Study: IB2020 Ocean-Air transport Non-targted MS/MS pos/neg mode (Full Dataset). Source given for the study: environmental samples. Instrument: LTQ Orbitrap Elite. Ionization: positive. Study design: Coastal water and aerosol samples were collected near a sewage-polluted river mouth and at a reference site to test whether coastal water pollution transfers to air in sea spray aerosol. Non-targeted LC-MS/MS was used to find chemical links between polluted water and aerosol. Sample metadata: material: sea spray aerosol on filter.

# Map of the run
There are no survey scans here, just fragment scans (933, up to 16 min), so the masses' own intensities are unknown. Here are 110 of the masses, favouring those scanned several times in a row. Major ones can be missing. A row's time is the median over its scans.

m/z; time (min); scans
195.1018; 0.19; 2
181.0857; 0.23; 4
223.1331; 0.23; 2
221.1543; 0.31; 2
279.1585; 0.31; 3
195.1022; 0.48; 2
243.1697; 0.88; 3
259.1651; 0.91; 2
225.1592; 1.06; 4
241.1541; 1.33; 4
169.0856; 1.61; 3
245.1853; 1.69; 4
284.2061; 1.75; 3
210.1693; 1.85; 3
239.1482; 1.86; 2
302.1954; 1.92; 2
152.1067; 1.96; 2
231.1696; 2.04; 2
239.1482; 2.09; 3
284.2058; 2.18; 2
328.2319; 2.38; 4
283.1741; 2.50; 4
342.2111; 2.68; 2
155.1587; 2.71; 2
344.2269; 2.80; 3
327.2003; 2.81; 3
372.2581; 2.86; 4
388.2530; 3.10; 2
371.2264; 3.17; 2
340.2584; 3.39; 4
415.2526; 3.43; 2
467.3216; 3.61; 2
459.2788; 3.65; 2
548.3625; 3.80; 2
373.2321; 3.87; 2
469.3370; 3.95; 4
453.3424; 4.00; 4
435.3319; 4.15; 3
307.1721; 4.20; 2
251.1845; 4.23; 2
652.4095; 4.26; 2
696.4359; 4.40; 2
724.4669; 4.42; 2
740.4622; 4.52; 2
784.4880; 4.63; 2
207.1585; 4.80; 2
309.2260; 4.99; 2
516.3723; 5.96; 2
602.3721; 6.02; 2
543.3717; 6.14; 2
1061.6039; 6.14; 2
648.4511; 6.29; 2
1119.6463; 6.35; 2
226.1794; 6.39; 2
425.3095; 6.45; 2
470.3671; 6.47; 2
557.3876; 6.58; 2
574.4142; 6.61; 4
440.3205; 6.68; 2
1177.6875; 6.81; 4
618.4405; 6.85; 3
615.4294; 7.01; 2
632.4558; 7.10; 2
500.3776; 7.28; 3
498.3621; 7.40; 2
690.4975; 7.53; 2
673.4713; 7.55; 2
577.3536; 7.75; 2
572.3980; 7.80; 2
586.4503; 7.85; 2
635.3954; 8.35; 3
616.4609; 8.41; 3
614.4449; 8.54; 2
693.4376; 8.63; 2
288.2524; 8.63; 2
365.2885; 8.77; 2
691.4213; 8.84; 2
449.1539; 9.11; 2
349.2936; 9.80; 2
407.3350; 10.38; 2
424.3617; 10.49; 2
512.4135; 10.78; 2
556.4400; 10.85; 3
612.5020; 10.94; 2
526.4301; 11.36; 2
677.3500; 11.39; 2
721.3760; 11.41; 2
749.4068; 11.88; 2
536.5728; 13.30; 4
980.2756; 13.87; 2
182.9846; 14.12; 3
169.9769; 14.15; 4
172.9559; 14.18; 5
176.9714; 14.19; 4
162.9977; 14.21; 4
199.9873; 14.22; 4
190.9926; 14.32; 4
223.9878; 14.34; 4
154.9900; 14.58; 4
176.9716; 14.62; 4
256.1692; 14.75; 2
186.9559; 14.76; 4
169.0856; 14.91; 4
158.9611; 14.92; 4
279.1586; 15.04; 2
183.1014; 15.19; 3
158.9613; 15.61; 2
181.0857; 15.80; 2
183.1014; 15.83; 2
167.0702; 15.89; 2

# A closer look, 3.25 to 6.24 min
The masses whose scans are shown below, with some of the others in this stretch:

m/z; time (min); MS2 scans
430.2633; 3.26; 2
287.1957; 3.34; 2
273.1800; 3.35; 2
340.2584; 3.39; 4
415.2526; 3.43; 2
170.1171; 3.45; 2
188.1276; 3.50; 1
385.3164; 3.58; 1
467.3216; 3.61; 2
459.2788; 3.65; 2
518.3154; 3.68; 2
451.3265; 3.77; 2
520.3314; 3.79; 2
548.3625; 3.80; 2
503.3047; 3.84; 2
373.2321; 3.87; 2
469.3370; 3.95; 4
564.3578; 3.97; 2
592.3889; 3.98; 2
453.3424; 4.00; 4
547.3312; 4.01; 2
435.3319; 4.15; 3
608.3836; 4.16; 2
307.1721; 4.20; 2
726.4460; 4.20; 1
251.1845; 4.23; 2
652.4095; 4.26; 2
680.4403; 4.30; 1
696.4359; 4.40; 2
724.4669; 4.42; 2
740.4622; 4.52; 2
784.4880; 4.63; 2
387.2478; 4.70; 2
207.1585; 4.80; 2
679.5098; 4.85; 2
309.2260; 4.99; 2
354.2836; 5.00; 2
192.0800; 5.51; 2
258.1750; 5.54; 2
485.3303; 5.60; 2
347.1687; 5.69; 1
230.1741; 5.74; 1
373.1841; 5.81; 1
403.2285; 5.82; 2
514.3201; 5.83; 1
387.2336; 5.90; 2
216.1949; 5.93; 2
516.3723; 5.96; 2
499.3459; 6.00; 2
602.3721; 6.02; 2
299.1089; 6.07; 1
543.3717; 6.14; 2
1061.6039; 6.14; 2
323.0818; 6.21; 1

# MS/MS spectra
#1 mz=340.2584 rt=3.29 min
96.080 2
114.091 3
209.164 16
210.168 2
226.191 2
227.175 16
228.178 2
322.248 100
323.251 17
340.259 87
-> [M+H]+ of C18H33N3O3, probably O=C1CCCCCNC(=O)CCCCCNC(=O)CCCCCN1. Estimated probability 0.75.
Structure candidates for C18H33N3O3 [M+H]+, most likely first: O=C1CCCCCNC(=O)CCCCCNC(=O)CCCCCN1 75%; other 25%
Peak formulas, by exact mass: 209.164 C12H21N2O+; 227.175 C12H23N2O2+; 322.248 C18H32N3O2+ (H2O lost); 340.259 precursor

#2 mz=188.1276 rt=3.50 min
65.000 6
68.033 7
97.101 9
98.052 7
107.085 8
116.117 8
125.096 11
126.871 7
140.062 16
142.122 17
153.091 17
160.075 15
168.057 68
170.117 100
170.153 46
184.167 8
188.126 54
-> C9H18NO3+; most likely C9H17NO3 as [M+H]+. No structure assigned. This scan alone may not settle the call. Estimated probability 0.71.
Structure candidates for C9H17NO3 [M+H]+, most likely first: 8-amino-7-oxononanoic acid, CC(N)C(=O)CCCCCC(=O)O 15%; other 85%
Peak formulas, by exact mass: 97.101 C7H13+ (C2H5NO3 lost); 107.085 C8H11+; 125.096 C8H13O+ (CH5NO2 lost); 142.122 C8H16NO+ (CH2O2 lost); 153.091 C9H13O2+ (H2O + NH3 lost); 170.117 C9H16NO2+ (H2O lost); 188.126 precursor

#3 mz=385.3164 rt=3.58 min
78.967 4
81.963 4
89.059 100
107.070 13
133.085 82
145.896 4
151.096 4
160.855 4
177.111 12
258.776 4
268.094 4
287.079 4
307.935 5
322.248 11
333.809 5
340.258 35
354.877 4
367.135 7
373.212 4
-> Precursor loses C2H7N to 340.258. By mass alone: 133.085 C6H13O3+, 107.070 C4H11O3+, 89.059 C4H9O2+. No confident formula. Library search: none.

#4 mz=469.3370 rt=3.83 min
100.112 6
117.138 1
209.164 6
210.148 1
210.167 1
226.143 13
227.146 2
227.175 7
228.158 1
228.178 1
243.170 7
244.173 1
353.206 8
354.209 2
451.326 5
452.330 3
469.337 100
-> C24H45N4O5+; most likely C24H44N4O5 as [M+H]+. No structure assigned. Estimated probability 0.84.
Structure candidates for C24H44N4O5 [M+H]+, most likely first: O=C1CCCCC(=O)NCCCCCCNC(=O)CC(O)CCC(=O)NCCCCCCN1 (in silico) 9%; O=C1CCCCC(=O)NCCCCCCNC(=O)C(O)CCCC(=O)NCCCCCCN1 (in silico) 3%; O=C1CCCCC(=O)NCCCCC(O)CNC(=O)CCCCC(=O)NCCCCCCN1 (in silico) 3%; other 85%
Peak formulas, by exact mass: 100.112 C6H14N+; 117.138 C6H17N2+; 209.164 C12H21N2O+; 210.148 C12H20NO2+; 226.143 C12H20NO3+; 227.175 C12H23N2O2+; 228.158 C12H22NO3+; 243.170 C12H23N2O3+; 353.206 C18H29N2O5+; 451.326 C24H43N4O4+ (H2O lost); 469.337 precursor

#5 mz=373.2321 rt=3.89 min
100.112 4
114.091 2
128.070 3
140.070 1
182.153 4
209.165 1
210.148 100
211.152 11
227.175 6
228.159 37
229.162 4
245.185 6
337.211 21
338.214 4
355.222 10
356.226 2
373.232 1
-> [M+H]+ of C18H32N2O6; best candidate, uncertain: O=C(O)CCCCC(=O)NCCCCCCNC(=O)CCCCC(=O)O. Estimated probability 0.68.
Structure candidates for C18H32N2O6 [M+H]+, most likely first: O=C(O)CCCCC(=O)NCCCCCCNC(=O)CCCCC(=O)O 68%; CC1(C)OC(=O)N(CCCCCCN2C(=O)OC(C)(C)C2(C)O)C1(C)O 4%; other 28%
Peak formulas, by exact mass: 210.148 C12H20NO2+; 227.175 C12H23N2O2+; 228.159 C12H22NO3+; 245.185 C12H25N2O3+; 337.211 C18H29N2O4+ (2 H2O lost); 355.222 C18H31N2O5+ (H2O lost); 373.232 precursor

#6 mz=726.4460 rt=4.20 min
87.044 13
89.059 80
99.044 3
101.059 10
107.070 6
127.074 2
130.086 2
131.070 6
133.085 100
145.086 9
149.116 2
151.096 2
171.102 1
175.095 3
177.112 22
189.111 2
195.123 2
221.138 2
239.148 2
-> C31H68NO17+; most likely C31H64O17 as [M+NH4]+. No structure assigned. Estimated probability 0.81.
Structure candidates for C31H64O17 [M+NH4]+, most likely first: OCCOCCOCCOCCOCCOCCOCCOCC(O)COCCOCCOCCOCCOCCOCCOCCO (in silico) 7%; OCCOCCOCCOCCOCCOCCOCCOCCOCC(O)COCCOCCOCCOCCOCCOCCO (in silico) 3%; other 90%
Peak formulas, by exact mass: 87.044 C4H7O2+; 89.059 C4H9O2+; 101.059 C5H9O2+; 107.070 C4H11O3+; 131.070 C6H11O3+; 133.085 C6H13O3+; 145.086 C7H13O3+; 177.112 C8H17O4+

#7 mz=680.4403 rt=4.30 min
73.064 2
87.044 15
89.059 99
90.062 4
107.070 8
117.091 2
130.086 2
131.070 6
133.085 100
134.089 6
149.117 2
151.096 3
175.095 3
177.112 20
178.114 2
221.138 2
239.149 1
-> C30H66NO15+; most likely C30H62O15 as [M+NH4]+. No structure assigned. Estimated probability 0.87.
Structure candidates for C30H62O15 [M+NH4]+, most likely first: CCOCCOCCOCCOCCOCCOCCOCCOCCOCCOCCOCCOCCOCCOCCO 43%; OCCOCCOCCOCCOCCOCCOCCCCOCCOCCOCCOCCOCCOCCOCCO 17%; other 40%
Peak formulas, by exact mass: 87.044 C4H7O2+; 89.059 C4H9O2+; 107.070 C4H11O3+; 131.070 C6H11O3+; 133.085 C6H13O3+; 177.112 C8H17O4+

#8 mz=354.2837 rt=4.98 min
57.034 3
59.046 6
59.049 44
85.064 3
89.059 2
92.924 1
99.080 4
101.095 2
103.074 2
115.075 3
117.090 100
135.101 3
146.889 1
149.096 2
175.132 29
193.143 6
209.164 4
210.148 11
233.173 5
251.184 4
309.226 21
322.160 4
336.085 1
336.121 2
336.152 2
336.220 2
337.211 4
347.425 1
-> C17H40NO6+; most likely C17H36O6 as [M+NH4]+. No structure assigned. Estimated probability 0.93. Likely class: Organooxygen compounds.
Structure candidates for C17H36O6 [M+NH4]+, most likely first: CCOCC(C)OCC(C)OCC(C)OCC(C)OCC(C)O 19%; CCOC(C)COC(C)COC(C)COC(C)COC(C)CO 14%; other 67%
Peak formulas, by exact mass: 59.049 C3H7O+; 117.090 C6H13O2+; 175.132 C9H19O3+; 193.143 C9H21O4+; 251.184 C12H27O5+; 309.226 C15H33O6+ (C2H7N lost)

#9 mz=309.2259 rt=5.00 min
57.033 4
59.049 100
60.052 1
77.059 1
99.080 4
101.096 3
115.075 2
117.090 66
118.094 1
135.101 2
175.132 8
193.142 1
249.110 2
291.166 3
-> Composition C15H33O6+; not identified further. Estimated probability 1.00. Likely class: Organooxygen compounds.
Peak formulas, by exact mass: 59.049 C3H7O+; 99.080 C6H11O+; 117.090 C6H13O2+; 175.132 C9H19O3+

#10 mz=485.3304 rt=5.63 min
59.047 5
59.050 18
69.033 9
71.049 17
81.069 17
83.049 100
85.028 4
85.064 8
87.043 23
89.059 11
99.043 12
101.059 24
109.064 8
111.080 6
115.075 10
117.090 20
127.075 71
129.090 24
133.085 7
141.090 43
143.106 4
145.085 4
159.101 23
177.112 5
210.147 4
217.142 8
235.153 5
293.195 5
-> C23H49O10+; most likely C23H48O10 as [M+H]+. No structure assigned. Estimated probability 0.92.
Peak formulas, by exact mass: 59.050 C3H7O+; 69.033 C4H5O+; 71.049 C4H7O+; 81.069 C6H9+; 83.049 C5H7O+; 85.064 C5H9O+; 87.043 C4H7O2+; 89.059 C4H9O2+; 99.043 C5H7O2+; 101.059 C5H9O2+; 109.064 C7H9O+; 111.080 C7H11O+; 115.075 C6H11O2+; 117.090 C6H13O2+; 127.075 C7H11O2+; 129.090 C7H13O2+; 133.085 C6H13O3+; 141.090 C8H13O2+; 159.101 C8H15O3+; 177.112 C8H17O4+; 217.142 C11H21O4+; 235.153 C11H23O5+; 293.195 C14H29O6+

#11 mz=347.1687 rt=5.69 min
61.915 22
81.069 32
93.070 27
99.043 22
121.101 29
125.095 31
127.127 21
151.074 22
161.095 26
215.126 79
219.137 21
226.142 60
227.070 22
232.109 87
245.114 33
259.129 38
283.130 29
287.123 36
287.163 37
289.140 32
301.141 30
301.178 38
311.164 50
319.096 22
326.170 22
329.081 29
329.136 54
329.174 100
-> Precursor loses C5H8O4 to 215.126. By mass alone: 121.101 C9H13+, 93.070 C7H9+, 81.069 C6H9+. No confident formula. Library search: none.

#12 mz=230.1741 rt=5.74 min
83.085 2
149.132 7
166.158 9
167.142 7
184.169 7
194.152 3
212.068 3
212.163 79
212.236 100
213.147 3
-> C12H24NO3+; most likely C12H23NO3 as [M+H]+. No structure assigned.

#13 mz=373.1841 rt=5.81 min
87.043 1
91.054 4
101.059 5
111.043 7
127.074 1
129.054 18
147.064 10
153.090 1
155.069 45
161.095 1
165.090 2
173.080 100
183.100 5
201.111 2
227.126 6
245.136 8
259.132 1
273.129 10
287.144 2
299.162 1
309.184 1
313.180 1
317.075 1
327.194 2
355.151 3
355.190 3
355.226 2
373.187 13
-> C18H29O8+; most likely C18H28O8 as [M+H]+. No structure assigned. Estimated probability 0.85.
Structure candidates for C18H28O8 [M+H]+, most likely first: O=C1CCCCC(=O)OCCOC(=O)CCCCC(=O)OCCCCO1 (in silico) 12%; O=C1CCCCC(=O)OCCCCOC(=O)CCC(=O)OCCCCO1 (in silico) 3%; other 85%
Peak formulas, by exact mass: 101.059 C5H9O2+; 111.043 C6H7O2+; 129.054 C6H9O3+; 147.064 C6H11O4+; 155.069 C8H11O3+; 173.080 C8H13O4+; 183.100 C10H15O3+; 227.126 C12H19O4+; 373.187 precursor

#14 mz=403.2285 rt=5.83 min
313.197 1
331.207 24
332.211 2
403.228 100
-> C18H36NaO8+; most likely C18H36O8 as [M+Na]+. No structure assigned. Estimated probability 0.97. Likely class: Carboxylic acids and derivatives.
Structure candidates for C18H36O8 [M+Na]+, most likely first: CCC(C)COCCOCCOCCOCCOCCOCCC(=O)O 39%; CCCCCOCCOCCOCCOCCOCCOCCC(=O)O 21%; CC(O)COC(C)COC(C)COC(C)COC(C)COCCC(=O)O 5%; other 35%
Peak formulas, by exact mass: 331.207 C15H32NaO6+ (C3H4O2 lost); 403.228 precursor

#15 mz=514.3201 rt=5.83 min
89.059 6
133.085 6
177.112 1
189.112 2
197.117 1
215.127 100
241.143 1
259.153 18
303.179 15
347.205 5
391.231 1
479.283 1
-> C23H48NO11+; most likely C23H44O11 as [M+NH4]+. No structure assigned. Estimated probability 0.88.
Structure candidates for C23H44O11 [M+NH4]+, most likely first: O=C(O)CCCCCCCC(=O)OCCOCCOCCOCCOCCOCCOCCO (in silico) 15%; O=C(CCCCCCCC(=O)OCCOCCOCCOCCO)OCCOCCOCCO (in silico) 7%; other 78%
Peak formulas, by exact mass: 89.059 C4H9O2+; 133.085 C6H13O3+; 215.127 C11H19O4+; 259.153 C13H23O5+

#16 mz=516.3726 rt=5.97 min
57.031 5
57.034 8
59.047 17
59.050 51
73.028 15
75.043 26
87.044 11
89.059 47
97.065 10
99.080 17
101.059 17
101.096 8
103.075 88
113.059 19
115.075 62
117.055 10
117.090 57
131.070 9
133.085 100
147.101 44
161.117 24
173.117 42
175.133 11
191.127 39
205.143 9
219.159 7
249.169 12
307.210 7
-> C24H54NO10+; most likely C24H50O10 as [M+NH4]+. No structure assigned. Estimated probability 0.94.
Peak formulas, by exact mass: 57.034 C3H5O+; 59.050 C3H7O+; 73.028 C3H5O2+; 75.043 C3H7O2+; 87.044 C4H7O2+; 89.059 C4H9O2+; 97.065 C6H9O+; 99.080 C6H11O+; 101.059 C5H9O2+; 101.096 C6H13O+; 103.075 C5H11O2+; 113.059 C6H9O2+; 115.075 C6H11O2+; 117.055 C5H9O3+; 117.090 C6H13O2+; 131.070 C6H11O3+; 133.085 C6H13O3+; 147.101 C7H15O3+; 161.117 C8H17O3+; 173.117 C9H17O3+; 175.133 C9H19O3+; 191.127 C9H19O4+; 205.143 C10H21O4+; 219.159 C11H23O4+; 249.169 C12H25O5+

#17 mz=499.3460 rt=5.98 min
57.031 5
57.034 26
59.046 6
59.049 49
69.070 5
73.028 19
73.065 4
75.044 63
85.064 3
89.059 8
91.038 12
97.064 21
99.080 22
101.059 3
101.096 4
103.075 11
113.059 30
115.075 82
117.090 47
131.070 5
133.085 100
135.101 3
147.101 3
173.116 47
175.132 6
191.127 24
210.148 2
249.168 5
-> Comes out with scan 16, and the two masses fit one molecule, C24H50O10, as [M+NH4]+ there and [M+H]+ here. That would make the ion C24H51O10+.
Peak formulas, by exact mass: 57.034 C3H5O+; 59.049 C3H7O+; 69.070 C5H9+; 73.028 C3H5O2+; 73.065 C4H9O+; 75.044 C3H7O2+; 89.059 C4H9O2+; 91.038 C3H7O3+; 97.064 C6H9O+; 99.080 C6H11O+; 103.075 C5H11O2+; 113.059 C6H9O2+; 115.075 C6H11O2+; 117.090 C6H13O2+; 131.070 C6H11O3+; 133.085 C6H13O3+; 173.116 C9H17O3+; 175.132 C9H19O3+; 191.127 C9H19O4+; 249.168 C12H25O5+

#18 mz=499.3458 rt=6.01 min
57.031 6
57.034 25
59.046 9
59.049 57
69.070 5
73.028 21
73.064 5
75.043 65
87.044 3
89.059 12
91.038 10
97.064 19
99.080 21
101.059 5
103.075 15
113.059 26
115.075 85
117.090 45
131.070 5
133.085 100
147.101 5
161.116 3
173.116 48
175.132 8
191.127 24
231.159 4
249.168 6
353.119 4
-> Elutes with scan 16, and together they fit one molecule, C24H50O10, as [M+NH4]+ there and [M+H]+ here. The ion is then C24H51O10+.
Peak formulas, by exact mass: 57.034 C3H5O+; 59.049 C3H7O+; 69.070 C5H9+; 73.028 C3H5O2+; 73.064 C4H9O+; 75.043 C3H7O2+; 89.059 C4H9O2+; 91.038 C3H7O3+; 97.064 C6H9O+; 99.080 C6H11O+; 101.059 C5H9O2+; 103.075 C5H11O2+; 113.059 C6H9O2+; 115.075 C6H11O2+; 117.090 C6H13O2+; 131.070 C6H11O3+; 133.085 C6H13O3+; 147.101 C7H15O3+; 173.116 C9H17O3+; 175.132 C9H19O3+; 191.127 C9H19O4+; 249.168 C12H25O5+

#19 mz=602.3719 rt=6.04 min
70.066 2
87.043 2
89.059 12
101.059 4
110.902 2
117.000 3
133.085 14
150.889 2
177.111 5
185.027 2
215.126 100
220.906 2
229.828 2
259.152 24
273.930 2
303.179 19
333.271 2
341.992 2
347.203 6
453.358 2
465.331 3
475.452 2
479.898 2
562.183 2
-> C27H56NO13+; most likely C27H52O13 as [M+NH4]+. No structure assigned. Estimated probability 0.95.
Structure candidates for C27H52O13 [M+NH4]+, most likely first: O=C(O)CCCCCCCC(=O)OCCOCCOCCOCCOCCOCCOCCOCCOCCO (in silico) 15%; O=C(CCCCCCCC(=O)OCCOCCOCCOCCOCCO)OCCOCCOCCOCCO (in silico) 7%; other 78%
Peak formulas, by exact mass: 89.059 C4H9O2+; 101.059 C5H9O2+; 133.085 C6H13O3+; 177.111 C8H17O4+; 215.126 C11H19O4+; 259.152 C13H23O5+; 303.179 C15H27O6+

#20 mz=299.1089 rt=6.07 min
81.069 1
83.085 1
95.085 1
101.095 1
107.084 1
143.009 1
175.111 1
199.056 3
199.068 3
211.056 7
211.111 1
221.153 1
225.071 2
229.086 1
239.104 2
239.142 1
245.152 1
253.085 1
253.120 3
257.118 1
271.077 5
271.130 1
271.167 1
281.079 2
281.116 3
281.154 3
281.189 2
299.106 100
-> Precursor loses C2H4 to 271.077. By mass alone: 101.095 C6H13O+, 95.085 C7H11+, 83.085 C6H11+, 81.069 C6H9+. No confident formula. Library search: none.

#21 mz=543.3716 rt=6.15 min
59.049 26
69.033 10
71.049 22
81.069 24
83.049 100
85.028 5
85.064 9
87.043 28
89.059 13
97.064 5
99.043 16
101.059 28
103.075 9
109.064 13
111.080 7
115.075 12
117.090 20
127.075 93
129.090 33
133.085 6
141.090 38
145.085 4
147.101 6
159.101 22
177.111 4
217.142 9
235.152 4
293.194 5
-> Best ion formula, uncertain: C26H55O11+. Estimated probability 0.76.
Peak formulas, by exact mass: 59.049 C3H7O+; 69.033 C4H5O+; 71.049 C4H7O+; 81.069 C6H9+; 83.049 C5H7O+; 85.028 C4H5O2+; 85.064 C5H9O+; 87.043 C4H7O2+; 89.059 C4H9O2+; 97.064 C6H9O+; 99.043 C5H7O2+; 101.059 C5H9O2+; 103.075 C5H11O2+; 109.064 C7H9O+; 111.080 C7H11O+; 115.075 C6H11O2+; 117.090 C6H13O2+; 127.075 C7H11O2+; 129.090 C7H13O2+; 133.085 C6H13O3+; 141.090 C8H13O2+; 145.085 C7H13O3+; 147.101 C7H15O3+; 159.101 C8H15O3+; 177.111 C8H17O4+; 217.142 C11H21O4+; 235.152 C11H23O5+; 293.194 C14H29O6+

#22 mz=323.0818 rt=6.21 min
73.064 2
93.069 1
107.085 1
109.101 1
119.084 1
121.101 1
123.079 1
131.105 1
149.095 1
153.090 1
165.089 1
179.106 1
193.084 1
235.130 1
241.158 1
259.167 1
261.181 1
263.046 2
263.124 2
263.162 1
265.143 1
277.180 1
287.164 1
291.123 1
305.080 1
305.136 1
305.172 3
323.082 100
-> By mass alone: 123.079 C8H11O+, 121.101 C9H13+, 109.101 C8H13+, 107.085 C8H11+, 93.069 C7H9+, 73.064 C4H9O+. No confident formula. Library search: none.

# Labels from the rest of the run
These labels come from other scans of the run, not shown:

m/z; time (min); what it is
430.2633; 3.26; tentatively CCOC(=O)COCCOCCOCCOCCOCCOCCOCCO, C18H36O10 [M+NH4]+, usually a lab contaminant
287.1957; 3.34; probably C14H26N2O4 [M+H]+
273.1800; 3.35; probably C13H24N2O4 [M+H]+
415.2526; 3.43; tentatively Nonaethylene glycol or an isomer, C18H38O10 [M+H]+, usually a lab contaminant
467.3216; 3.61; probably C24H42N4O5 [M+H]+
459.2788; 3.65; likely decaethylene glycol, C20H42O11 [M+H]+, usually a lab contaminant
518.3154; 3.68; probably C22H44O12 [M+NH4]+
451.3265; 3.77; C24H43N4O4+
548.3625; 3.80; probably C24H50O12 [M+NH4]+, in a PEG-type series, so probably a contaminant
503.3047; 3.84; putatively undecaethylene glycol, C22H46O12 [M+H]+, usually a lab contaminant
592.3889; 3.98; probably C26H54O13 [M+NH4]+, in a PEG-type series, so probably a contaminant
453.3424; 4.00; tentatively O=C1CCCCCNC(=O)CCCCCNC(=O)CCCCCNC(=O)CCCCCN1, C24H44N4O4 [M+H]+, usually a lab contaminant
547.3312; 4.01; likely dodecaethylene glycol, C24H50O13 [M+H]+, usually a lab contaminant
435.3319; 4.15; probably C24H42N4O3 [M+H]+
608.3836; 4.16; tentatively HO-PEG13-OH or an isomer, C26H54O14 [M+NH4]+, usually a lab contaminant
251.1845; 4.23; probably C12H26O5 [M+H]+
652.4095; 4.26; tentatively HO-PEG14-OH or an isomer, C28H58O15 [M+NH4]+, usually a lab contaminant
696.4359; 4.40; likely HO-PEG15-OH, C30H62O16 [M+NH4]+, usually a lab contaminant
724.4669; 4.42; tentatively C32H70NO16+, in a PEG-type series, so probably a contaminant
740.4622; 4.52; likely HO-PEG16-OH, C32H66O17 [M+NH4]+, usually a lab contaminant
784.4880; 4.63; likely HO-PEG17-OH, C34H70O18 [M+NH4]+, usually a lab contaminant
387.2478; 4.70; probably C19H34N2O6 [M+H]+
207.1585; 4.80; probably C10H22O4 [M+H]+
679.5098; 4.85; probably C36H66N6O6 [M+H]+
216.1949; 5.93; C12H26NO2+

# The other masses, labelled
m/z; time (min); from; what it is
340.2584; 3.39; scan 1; likely O=C1CCCCCNC(=O)CCCCCNC(=O)CCCCCN1, C18H33N3O3 [M+H]+, usually a lab contaminant
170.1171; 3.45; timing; probably [M+H-H2O]+ of the molecule that gives 188.1276 (C9H17NO3)
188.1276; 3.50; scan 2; probably C9H17NO3 [M+H]+
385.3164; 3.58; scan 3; unknown
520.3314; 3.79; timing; probably [M+NH4]+ of the molecule that gives 503.3047 (putatively undecaethylene glycol), usually a lab contaminant
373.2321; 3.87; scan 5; tentatively O=C(O)CCCCC(=O)NCCCCCCNC(=O)CCCCC(=O)O, C18H32N2O6 [M+H]+, usually a lab contaminant
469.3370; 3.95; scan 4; probably C24H44N4O5 [M+H]+
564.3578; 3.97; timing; probably [M+NH4]+ of the molecule that gives 547.3312 (likely dodecaethylene glycol), usually a lab contaminant
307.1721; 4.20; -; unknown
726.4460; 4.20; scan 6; probably C31H64O17 [M+NH4]+
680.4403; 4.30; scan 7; probably C30H62O15 [M+NH4]+, in a PEG-type series, so probably a contaminant
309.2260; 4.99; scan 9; C15H33O6+
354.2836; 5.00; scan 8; probably C17H36O6 [M+NH4]+
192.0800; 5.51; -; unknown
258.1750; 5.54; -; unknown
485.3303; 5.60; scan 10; probably C23H48O10 [M+H]+
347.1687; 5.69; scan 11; unknown
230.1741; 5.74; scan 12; probably C12H23NO3 [M+H]+
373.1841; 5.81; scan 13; probably C18H28O8 [M+H]+
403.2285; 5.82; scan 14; probably C18H36O8 [M+Na]+
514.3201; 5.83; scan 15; probably C23H44O11 [M+NH4]+, in a PEG-type series, so probably a contaminant
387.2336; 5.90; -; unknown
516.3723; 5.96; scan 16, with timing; probably [M+NH4]+ of the molecule that gives 499.3459 (C24H50O10)
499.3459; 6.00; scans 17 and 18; probably C24H50O10 [M+H]+
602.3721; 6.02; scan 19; probably C27H52O13 [M+NH4]+, in a PEG-type series, so probably a contaminant
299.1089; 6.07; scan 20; unknown
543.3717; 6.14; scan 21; tentatively C26H55O11+
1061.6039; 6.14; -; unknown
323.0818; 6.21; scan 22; unknown

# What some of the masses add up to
- At 3.50 min, 2 masses probably come from one molecule, C9H17NO3: 188.1276 [M+H]+ and 170.1171 [M+H-H2O]+.
- At 3.84 min, 2 masses probably come from one molecule, putatively undecaethylene glycol (C22H46O12), usually a lab contaminant: 503.3047 [M+H]+ and 520.3314 [M+NH4]+.
- At 4.01 min, 2 masses probably come from one molecule, likely dodecaethylene glycol (C24H50O13), usually a lab contaminant: 547.3312 [M+H]+ and 564.3578 [M+NH4]+.
- At 6.00 min, 2 masses probably come from one molecule, C24H50O10: 499.3459 [M+H]+ and 516.3723 [M+NH4]+.